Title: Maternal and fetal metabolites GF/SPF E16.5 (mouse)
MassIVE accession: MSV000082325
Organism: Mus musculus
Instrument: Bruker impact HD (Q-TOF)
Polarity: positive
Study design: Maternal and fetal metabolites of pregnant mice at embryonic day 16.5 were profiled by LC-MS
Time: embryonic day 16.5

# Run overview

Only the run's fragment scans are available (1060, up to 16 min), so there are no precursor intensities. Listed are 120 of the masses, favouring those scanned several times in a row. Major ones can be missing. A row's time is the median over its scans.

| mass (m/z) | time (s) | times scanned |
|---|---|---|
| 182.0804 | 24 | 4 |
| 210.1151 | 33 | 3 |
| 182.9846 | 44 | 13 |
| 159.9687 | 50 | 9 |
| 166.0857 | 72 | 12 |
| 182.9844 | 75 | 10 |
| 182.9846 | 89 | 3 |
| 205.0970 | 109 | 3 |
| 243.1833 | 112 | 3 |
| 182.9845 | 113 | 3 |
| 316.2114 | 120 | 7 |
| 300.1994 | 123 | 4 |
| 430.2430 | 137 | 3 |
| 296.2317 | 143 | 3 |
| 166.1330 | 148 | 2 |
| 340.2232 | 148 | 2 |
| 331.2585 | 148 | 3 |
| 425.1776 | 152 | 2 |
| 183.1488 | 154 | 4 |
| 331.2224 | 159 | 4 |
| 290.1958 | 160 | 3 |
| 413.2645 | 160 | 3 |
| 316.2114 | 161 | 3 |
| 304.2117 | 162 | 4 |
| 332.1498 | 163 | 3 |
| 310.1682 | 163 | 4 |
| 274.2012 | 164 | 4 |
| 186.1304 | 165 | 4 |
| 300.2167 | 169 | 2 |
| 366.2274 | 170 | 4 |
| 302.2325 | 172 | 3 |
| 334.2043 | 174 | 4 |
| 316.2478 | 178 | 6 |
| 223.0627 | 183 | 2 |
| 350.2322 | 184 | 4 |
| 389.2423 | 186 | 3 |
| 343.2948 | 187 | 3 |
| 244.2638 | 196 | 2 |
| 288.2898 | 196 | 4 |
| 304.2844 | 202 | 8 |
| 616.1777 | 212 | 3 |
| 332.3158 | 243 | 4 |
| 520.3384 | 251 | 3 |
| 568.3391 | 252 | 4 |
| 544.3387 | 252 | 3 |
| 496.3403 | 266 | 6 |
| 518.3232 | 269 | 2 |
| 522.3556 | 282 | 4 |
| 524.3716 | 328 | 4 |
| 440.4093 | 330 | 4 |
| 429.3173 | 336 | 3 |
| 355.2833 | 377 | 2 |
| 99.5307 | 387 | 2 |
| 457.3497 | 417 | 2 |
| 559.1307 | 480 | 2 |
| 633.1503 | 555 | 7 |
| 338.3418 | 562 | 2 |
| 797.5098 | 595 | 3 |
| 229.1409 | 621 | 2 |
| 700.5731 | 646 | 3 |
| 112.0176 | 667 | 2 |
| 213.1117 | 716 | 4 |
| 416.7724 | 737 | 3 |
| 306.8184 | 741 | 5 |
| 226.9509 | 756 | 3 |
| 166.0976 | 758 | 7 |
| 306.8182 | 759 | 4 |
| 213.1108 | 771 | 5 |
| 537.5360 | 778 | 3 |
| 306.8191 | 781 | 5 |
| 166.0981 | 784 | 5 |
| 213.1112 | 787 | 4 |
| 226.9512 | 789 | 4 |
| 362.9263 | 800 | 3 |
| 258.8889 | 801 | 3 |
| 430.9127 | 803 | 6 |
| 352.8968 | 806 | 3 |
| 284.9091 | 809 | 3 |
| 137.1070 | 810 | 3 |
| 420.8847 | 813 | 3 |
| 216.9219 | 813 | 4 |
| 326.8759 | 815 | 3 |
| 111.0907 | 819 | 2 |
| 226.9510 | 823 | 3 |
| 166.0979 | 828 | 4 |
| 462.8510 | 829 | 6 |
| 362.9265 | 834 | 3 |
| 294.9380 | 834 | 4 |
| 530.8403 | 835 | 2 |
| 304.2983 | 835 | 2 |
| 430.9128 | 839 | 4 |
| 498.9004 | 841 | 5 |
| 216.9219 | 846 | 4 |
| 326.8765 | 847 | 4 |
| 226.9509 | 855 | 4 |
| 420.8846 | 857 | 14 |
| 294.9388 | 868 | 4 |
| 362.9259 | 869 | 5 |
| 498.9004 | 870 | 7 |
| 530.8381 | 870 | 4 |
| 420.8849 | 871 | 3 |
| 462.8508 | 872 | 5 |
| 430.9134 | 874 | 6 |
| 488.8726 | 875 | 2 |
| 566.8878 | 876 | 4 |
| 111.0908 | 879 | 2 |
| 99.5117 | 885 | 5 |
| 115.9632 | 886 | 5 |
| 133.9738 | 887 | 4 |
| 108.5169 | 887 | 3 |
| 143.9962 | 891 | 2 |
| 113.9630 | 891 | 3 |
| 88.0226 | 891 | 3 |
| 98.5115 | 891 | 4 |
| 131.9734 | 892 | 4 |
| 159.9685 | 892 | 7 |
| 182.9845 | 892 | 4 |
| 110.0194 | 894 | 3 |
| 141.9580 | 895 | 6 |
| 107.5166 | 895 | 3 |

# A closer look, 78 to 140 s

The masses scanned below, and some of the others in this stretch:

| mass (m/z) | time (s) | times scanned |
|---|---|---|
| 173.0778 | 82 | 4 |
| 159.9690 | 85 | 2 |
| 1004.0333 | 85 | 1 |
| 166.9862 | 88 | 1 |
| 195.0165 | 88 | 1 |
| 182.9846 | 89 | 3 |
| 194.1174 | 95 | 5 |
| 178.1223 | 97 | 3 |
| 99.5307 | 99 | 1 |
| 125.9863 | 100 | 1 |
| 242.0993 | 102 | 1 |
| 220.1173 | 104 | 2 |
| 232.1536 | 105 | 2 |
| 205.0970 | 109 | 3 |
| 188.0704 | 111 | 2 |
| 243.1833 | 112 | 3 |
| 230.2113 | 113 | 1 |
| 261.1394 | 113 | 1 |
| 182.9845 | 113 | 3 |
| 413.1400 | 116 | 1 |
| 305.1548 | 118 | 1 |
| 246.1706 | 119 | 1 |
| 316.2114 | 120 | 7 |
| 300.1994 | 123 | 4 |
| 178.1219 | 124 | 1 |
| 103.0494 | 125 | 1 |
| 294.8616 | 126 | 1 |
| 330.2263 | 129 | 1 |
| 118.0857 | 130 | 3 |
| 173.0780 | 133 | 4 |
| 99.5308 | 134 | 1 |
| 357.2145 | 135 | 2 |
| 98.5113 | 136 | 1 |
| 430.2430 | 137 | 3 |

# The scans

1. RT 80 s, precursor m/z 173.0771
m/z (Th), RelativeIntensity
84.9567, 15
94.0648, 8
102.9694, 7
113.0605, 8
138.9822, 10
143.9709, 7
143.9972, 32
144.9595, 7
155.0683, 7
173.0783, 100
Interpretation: Formula: undetermined. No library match.

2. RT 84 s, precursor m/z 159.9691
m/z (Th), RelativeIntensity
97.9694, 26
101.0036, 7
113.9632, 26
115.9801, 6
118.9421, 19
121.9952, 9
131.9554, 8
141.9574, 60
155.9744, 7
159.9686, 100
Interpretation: Reads as inorganic or metal-containing ion. Confidence 0.80.

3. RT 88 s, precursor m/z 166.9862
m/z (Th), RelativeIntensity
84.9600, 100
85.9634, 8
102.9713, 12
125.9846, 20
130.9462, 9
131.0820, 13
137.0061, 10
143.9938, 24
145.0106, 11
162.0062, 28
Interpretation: Reads as inorganic or metal-containing ion. Confidence 0.80.

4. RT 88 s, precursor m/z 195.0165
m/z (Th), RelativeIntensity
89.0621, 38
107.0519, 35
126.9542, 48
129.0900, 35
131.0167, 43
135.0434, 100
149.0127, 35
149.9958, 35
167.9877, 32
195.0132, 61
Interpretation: Reads as inorganic or metal-containing ion. This scan alone may not settle the call. Confidence 0.77.

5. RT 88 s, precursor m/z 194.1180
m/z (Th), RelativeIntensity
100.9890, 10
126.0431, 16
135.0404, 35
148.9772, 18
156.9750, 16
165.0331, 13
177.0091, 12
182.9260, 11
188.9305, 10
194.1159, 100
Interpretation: Tentative composition C11H16NO2+. This scan alone may not settle the call.

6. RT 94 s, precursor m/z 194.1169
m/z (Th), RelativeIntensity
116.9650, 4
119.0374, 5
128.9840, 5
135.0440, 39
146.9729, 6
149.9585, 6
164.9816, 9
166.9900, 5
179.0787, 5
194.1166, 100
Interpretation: Likely formula C11H15NO2 ([M+H]+, ion C11H16NO2+). Confidence 0.73.
Peak assignments: m/z 119.0374 C7H5NO+• | m/z 135.0440 C8H7O2+ (C3H9N lost) | m/z 194.1166 C11H16NO2+ precursor

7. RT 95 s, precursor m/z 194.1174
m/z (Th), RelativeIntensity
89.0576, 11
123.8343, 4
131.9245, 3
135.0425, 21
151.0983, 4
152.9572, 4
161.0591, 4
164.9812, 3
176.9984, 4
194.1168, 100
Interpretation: Likely formula C11H15NO2 ([M+H]+, ion C11H16NO2+).

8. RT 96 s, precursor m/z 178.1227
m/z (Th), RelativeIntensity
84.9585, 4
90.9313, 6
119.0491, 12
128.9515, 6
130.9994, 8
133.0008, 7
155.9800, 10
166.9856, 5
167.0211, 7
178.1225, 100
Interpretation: Tentative composition C11H16NO+.

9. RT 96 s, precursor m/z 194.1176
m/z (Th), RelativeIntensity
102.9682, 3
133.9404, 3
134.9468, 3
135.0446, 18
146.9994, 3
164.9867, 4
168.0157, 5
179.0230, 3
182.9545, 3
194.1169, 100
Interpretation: Likely formula C11H15NO2 ([M+H]+, ion C11H16NO2+).

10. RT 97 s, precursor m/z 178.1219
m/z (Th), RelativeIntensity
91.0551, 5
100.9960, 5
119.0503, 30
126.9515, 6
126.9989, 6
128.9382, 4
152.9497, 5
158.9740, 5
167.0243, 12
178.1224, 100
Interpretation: Composition C11H16NO+; not identified further. This scan alone may not settle the call.

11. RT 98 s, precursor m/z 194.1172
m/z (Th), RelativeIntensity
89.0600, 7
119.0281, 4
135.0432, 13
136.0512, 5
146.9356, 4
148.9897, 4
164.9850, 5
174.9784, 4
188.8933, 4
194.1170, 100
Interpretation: Likely formula C11H15NO2 ([M+H]+, ion C11H16NO2+).

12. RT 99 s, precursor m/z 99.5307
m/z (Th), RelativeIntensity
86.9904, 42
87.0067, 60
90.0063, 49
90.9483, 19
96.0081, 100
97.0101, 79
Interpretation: Formula: undetermined. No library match.

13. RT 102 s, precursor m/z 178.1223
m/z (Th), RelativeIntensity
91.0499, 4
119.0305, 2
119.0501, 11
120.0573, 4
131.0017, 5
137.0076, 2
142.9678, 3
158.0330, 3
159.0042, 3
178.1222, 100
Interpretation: Composition C11H16NO+; not identified further.

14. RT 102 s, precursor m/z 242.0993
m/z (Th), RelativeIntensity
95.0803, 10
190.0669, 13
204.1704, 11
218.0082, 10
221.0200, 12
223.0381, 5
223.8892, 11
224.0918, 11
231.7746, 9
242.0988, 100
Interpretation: Composition C9H17NNaO5+; not identified further. Another ion of the same compound would help confirm this.

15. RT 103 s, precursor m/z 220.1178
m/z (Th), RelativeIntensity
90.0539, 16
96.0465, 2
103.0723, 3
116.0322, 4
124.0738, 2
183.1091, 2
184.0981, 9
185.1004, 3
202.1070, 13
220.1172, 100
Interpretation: Composition C9H18NO5+; not identified further. This scan alone may not settle the call.

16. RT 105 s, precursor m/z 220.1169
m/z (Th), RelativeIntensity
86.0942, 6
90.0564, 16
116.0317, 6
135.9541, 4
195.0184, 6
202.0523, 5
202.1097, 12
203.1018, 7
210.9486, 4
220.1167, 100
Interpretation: Likely formula C9H17NO5 ([M+H]+, ion C9H18NO5+).

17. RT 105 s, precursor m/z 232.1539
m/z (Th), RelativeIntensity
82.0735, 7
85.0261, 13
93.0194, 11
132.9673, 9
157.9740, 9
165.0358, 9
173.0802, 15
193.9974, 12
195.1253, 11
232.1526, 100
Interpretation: Tentative composition C11H22NO4+.

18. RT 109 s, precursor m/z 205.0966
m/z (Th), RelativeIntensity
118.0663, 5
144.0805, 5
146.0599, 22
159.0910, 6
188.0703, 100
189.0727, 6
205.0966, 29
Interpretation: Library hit: Tryptophan; C11H12N2O2; [M+H]+; NC(Cc1c[nH]c2ccccc12)C(=O)O. The isomer O=C(O)CNCc1c[nH]c2ccccc12 fits about as well. Compound class: Organoheterocyclic compounds > Indoles and derivatives.
Peak assignments: m/z 144.0805 C10H10N+ (CH3NO2 lost) | m/z 146.0599 C9H8NO+ (C2H5NO lost) | m/z 159.0910 C10H11N2+ (CH2O2 lost) | m/z 188.0703 C11H10NO2+ (NH3 lost) | m/z 205.0966 C11H13N2O2+ precursor

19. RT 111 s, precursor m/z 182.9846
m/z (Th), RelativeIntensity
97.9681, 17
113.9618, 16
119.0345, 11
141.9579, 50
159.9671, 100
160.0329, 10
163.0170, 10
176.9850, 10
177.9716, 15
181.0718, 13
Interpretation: Reads as inorganic or metal-containing ion. This scan alone may not settle the call. Confidence 0.78.

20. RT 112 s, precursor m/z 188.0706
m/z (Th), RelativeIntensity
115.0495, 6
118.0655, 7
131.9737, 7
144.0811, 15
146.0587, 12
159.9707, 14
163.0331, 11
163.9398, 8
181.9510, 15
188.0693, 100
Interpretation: Comes out with scan 18, and the two masses fit one molecule, C11H12N2O2, as [M+H]+ there and [M+H-NH3]+ here. So this ion is probably C11H10NO2+.

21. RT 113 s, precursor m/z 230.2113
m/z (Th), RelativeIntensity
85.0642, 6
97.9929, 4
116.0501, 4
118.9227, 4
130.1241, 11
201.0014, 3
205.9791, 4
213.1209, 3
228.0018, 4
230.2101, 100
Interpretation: Tentative composition C13H28NO2+.

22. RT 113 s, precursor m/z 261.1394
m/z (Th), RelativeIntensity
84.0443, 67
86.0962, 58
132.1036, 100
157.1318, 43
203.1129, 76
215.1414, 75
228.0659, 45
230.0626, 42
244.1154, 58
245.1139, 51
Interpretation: Formula: undetermined. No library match.

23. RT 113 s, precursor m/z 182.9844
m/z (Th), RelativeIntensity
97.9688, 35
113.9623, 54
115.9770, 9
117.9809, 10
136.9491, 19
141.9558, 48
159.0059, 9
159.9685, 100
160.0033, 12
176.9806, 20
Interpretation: Reads as inorganic or metal-containing ion. Confidence 0.80.

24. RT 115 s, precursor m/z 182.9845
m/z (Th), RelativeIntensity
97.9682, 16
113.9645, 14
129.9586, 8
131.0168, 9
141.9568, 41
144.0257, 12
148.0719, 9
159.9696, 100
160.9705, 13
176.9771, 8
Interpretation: Reads as inorganic or metal-containing ion. This scan alone may not settle the call. Confidence 0.78.

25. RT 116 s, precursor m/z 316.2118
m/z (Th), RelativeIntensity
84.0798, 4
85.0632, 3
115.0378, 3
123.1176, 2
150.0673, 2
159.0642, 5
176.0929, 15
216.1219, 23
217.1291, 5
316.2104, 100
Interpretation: Tentative composition C16H30NO5+. Confidence 0.71.
Candidates for C16H29NO5 [M+H]+, with the chance of each: COC(=O)CCC(=O)OCCN1C(C)(C)CC(O)CC1(C)C (0.42) | something else (0.58)
Peak assignments: m/z 84.0798 C5H10N+ | m/z 115.0378 C5H7O3+ | m/z 123.1176 C9H15+ (C7H15NO5 lost) | m/z 150.0673 C9H10O2+• | m/z 159.0642 C7H11O4+ (C9H19NO lost) | m/z 216.1219 C10H18NO4+ (C6H12O lost) | m/z 316.2104 C16H30NO5+ precursor

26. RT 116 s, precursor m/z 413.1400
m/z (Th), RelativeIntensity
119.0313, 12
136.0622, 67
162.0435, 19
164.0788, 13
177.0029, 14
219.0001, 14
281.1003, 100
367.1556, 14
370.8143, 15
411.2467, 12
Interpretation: Tentatively N6-Threonylcarbamoyladenosine, CC(O)C(NC(=O)Nc1ncnc2c1ncn2C1OC(CO)C(O)C1O)C(=O)O (C15H20N6O8, [M+H]+). Confidence 0.60. Class: Purine nucleosides.
Candidates for C15H20N6O8 [M+H]+, with the chance of each: N6-Threonylcarbamoyladenosine, CC(O)C(NC(=O)Nc1ncnc2c1ncn2C1OC(CO)C(O)C1O)C(=O)O (0.60) | CC(O)C(NC(=O)Nc1ncnc2c1ncn2C1(CO)OCC(O)C1O)C(=O)O (0.05) | CC(O)C(NC(=O)Nc1ncnc2c1ncn2C1(O)COC(CO)C1O)C(=O)O (0.03) | something else (0.32)
Peak assignments: m/z 136.0622 C5H6N5+

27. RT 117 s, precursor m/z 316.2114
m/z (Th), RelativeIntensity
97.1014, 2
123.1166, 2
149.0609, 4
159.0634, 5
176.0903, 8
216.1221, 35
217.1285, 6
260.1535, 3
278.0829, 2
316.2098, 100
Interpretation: Likely formula C16H29NO5 ([M+H]+, ion C16H30NO5+). Confidence 0.87.
Candidates for C16H29NO5 [M+H]+, with the chance of each: COC(=O)CCC(=O)OCCN1C(C)(C)CC(O)CC1(C)C (0.38) | C=C(CC(=O)OC)OOCCN1C(C)(C)CC(O)CC1(C)C (0.19) | something else (0.43)
Peak assignments: m/z 97.1014 C7H13+ | m/z 123.1166 C9H15+ (C7H15NO5 lost) | m/z 176.0903 C7H14NO4+ (C9H16O lost) | m/z 216.1221 C10H18NO4+ (C6H12O lost) | m/z 316.2098 C16H30NO5+ precursor

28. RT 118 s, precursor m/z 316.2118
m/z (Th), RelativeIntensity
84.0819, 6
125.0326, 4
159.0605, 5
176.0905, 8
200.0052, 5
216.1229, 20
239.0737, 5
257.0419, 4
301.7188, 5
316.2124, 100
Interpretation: Likely formula C16H29NO5 ([M+H]+, ion C16H30NO5+).

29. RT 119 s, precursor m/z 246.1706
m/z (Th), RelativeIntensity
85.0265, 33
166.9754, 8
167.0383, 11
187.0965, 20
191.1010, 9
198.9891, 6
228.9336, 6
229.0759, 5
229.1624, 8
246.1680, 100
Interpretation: Composition C12H24NO4+; not identified further.

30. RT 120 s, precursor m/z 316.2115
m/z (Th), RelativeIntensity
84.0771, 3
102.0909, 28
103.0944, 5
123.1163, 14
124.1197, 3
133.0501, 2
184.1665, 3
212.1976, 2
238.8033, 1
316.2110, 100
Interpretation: Tentative composition C16H30NO5+. This scan alone may not settle the call. Confidence 0.70.
Candidates for C16H29NO5 [M+H]+, with the chance of each: COC(=O)CCC(=O)OCCN1C(C)(C)CC(O)CC1(C)C (0.26) | something else (0.74)
Peak assignments: m/z 102.0909 C5H12NO+ | m/z 123.1163 C9H15+ (C7H15NO5 lost) | m/z 133.0501 C5H9O4+ (C11H21NO lost) | m/z 316.2110 C16H30NO5+ precursor

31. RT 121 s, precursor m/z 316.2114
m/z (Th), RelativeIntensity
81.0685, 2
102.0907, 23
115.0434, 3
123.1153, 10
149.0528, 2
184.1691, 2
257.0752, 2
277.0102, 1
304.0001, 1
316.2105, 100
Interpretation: Tentative composition C16H30NO5+. This scan alone may not settle the call. Confidence 0.68.
Candidates for C16H29NO5 [M+H]+, with the chance of each: COC(=O)CCC(=O)OCCN1C(C)(C)CC(O)CC1(C)C (0.26) | something else (0.74)
Peak assignments: m/z 81.0685 C6H9+ | m/z 102.0907 C5H12NO+ | m/z 123.1153 C9H15+ (C7H15NO5 lost) | m/z 184.1691 C11H22NO+ (C5H8O4 lost) | m/z 316.2105 C16H30NO5+ precursor

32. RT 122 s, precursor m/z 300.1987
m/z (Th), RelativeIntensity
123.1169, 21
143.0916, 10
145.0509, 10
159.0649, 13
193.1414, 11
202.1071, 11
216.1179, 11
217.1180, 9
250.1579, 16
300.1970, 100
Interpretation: Formula: undetermined. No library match.

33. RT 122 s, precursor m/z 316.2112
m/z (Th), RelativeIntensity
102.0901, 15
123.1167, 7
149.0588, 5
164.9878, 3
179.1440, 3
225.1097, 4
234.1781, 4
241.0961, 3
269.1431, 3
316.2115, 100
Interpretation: Tentative composition C16H30NO5+. This scan alone may not settle the call.

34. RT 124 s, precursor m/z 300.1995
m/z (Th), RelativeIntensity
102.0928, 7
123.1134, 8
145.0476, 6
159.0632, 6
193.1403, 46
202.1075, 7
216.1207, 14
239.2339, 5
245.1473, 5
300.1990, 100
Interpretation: Formula: undetermined. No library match.

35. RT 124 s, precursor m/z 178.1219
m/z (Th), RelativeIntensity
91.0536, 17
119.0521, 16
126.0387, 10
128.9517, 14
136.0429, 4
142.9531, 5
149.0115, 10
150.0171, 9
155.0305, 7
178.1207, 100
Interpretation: Tentative composition C11H16NO+.

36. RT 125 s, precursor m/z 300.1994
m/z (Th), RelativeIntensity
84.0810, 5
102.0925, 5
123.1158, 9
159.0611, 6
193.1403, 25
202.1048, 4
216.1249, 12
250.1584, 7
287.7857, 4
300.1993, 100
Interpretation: Tentative composition C12H30NO7+. The call may need more than this one scan.

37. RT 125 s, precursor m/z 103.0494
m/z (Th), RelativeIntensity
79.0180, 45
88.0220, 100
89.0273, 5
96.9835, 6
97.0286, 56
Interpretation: Formula: undetermined. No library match.

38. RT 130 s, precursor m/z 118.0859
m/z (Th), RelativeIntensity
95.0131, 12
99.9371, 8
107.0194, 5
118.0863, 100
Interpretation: Composition C5H12NO2+; not identified further.

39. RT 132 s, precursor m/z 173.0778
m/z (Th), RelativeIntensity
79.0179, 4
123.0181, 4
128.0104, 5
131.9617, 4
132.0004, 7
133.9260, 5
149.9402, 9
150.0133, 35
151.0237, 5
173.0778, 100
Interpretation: Formula: undetermined. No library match.

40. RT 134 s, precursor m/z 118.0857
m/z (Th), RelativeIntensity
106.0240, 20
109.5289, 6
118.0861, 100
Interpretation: Tentative composition C5H12NO2+. This scan alone may not settle the call.

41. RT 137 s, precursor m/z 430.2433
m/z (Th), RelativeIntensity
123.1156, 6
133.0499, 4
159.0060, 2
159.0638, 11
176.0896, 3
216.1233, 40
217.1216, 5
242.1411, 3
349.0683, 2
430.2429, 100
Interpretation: Likely COC(=O)CCC(=O)OCCN1C(C)(C)CC(OC(=O)CCC(=O)OC)CC1(C)C (C21H35NO8, [M+H]+). Confidence 0.73.
Candidates for C21H35NO8 [M+H]+, with the chance of each: COC(=O)CCC(=O)OCCN1C(C)(C)CC(OC(=O)CCC(=O)OC)CC1(C)C (0.73) | something else (0.27)
Peak assignments: m/z 123.1156 C9H15+ | m/z 133.0499 C5H9O4+ (*OC(=O)CCC(=O)OC) | m/z 159.0638 C7H11O4+ (*CCOC(=O)CCC(=O)OC) | m/z 216.1233 C10H18NO4+ | m/z 217.1216 C14H17O2+ | m/z 430.2429 C21H36NO8+ precursor

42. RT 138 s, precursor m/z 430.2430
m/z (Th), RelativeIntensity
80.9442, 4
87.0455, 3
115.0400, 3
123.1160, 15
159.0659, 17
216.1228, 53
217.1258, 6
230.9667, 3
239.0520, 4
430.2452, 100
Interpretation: Likely COC(=O)CCC(=O)OCCN1C(C)(C)CC(OC(=O)CCC(=O)OC)CC1(C)C (C21H35NO8, [M+H]+). This scan alone may not settle the call. Confidence 0.73.
Candidates for C21H35NO8 [M+H]+, with the chance of each: COC(=O)CCC(=O)OCCN1C(C)(C)CC(OC(=O)CCC(=O)OC)CC1(C)C (0.73) | something else (0.27)
Peak assignments: m/z 123.1160 C9H15+ | m/z 159.0659 C7H11O4+ (*CCOC(=O)CCC(=O)OC) | m/z 216.1228 C10H18NO4+ | m/z 430.2452 C21H36NO8+ precursor

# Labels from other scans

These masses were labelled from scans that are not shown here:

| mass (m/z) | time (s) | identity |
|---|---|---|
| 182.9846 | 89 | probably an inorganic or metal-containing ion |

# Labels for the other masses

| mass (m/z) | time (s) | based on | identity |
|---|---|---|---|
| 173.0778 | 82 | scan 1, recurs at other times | not assigned (perhaps background, or a peak's tail) |
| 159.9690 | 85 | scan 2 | probably an inorganic or metal-containing ion |
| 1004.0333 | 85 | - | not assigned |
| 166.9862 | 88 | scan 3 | probably an inorganic or metal-containing ion |
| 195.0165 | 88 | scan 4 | probably an inorganic or metal-containing ion |
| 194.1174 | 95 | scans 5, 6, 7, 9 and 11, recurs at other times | probably C11H15NO2 [M+H]+ (perhaps background, or a peak's tail) |
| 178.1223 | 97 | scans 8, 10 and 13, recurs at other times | tentatively C11H16NO+ (perhaps background, or a peak's tail) |
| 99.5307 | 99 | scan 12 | not assigned |
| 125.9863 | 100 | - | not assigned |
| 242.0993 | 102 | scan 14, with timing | probably [M+Na]+ of the molecule that gives 220.1173 (C9H17NO5) |
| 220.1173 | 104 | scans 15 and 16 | probably C9H17NO5 [M+H]+ |
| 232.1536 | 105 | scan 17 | tentatively C11H22NO4+ |
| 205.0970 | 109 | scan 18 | putatively Tryptophan or an isomer, C11H12N2O2 [M+H]+ |
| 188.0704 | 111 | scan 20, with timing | probably [M+H-NH3]+ of the molecule that gives 205.0970 (putatively Tryptophan or an isomer) |
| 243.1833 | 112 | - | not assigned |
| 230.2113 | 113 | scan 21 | tentatively C13H28NO2+ |
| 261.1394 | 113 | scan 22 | not assigned |
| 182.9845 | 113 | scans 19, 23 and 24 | probably an inorganic or metal-containing ion |
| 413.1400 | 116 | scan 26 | tentatively N6-Threonylcarbamoyladenosine, C15H20N6O8 [M+H]+ |
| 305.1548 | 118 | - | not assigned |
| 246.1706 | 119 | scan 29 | probably C12H24NO4+ |
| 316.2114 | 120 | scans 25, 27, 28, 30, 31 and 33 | probably C16H29NO5 [M+H]+ |
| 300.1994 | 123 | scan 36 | tentatively C12H30NO7+ |
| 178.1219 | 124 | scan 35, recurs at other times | tentatively C11H16NO+ (perhaps background, or a peak's tail) |
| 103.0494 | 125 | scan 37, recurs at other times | not assigned (perhaps background, or a peak's tail) |
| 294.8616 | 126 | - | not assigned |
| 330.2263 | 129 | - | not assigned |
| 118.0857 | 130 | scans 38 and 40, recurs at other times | probably C5H12NO2+ (perhaps background, or a peak's tail) |
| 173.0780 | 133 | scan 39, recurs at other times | not assigned (perhaps background, or a peak's tail) |
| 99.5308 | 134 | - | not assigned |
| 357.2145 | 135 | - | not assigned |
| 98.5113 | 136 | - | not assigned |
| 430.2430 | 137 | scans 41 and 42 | likely COC(=O)CCC(=O)OCCN1C(C)(C)CC(OC(=O)CCC(=O)OC)CC1(C)C, C21H35NO8 [M+H]+, usually a lab contaminant |

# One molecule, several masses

- At 104 s, 2 masses probably come from one molecule, C9H17NO5: 220.1173 [M+H]+ and 242.0993 [M+Na]+.
- At 109 s, 2 masses probably come from one molecule, putatively Tryptophan or an isomer (C11H12N2O2): 205.0970 [M+H]+ and 188.0704 [M+H-NH3]+.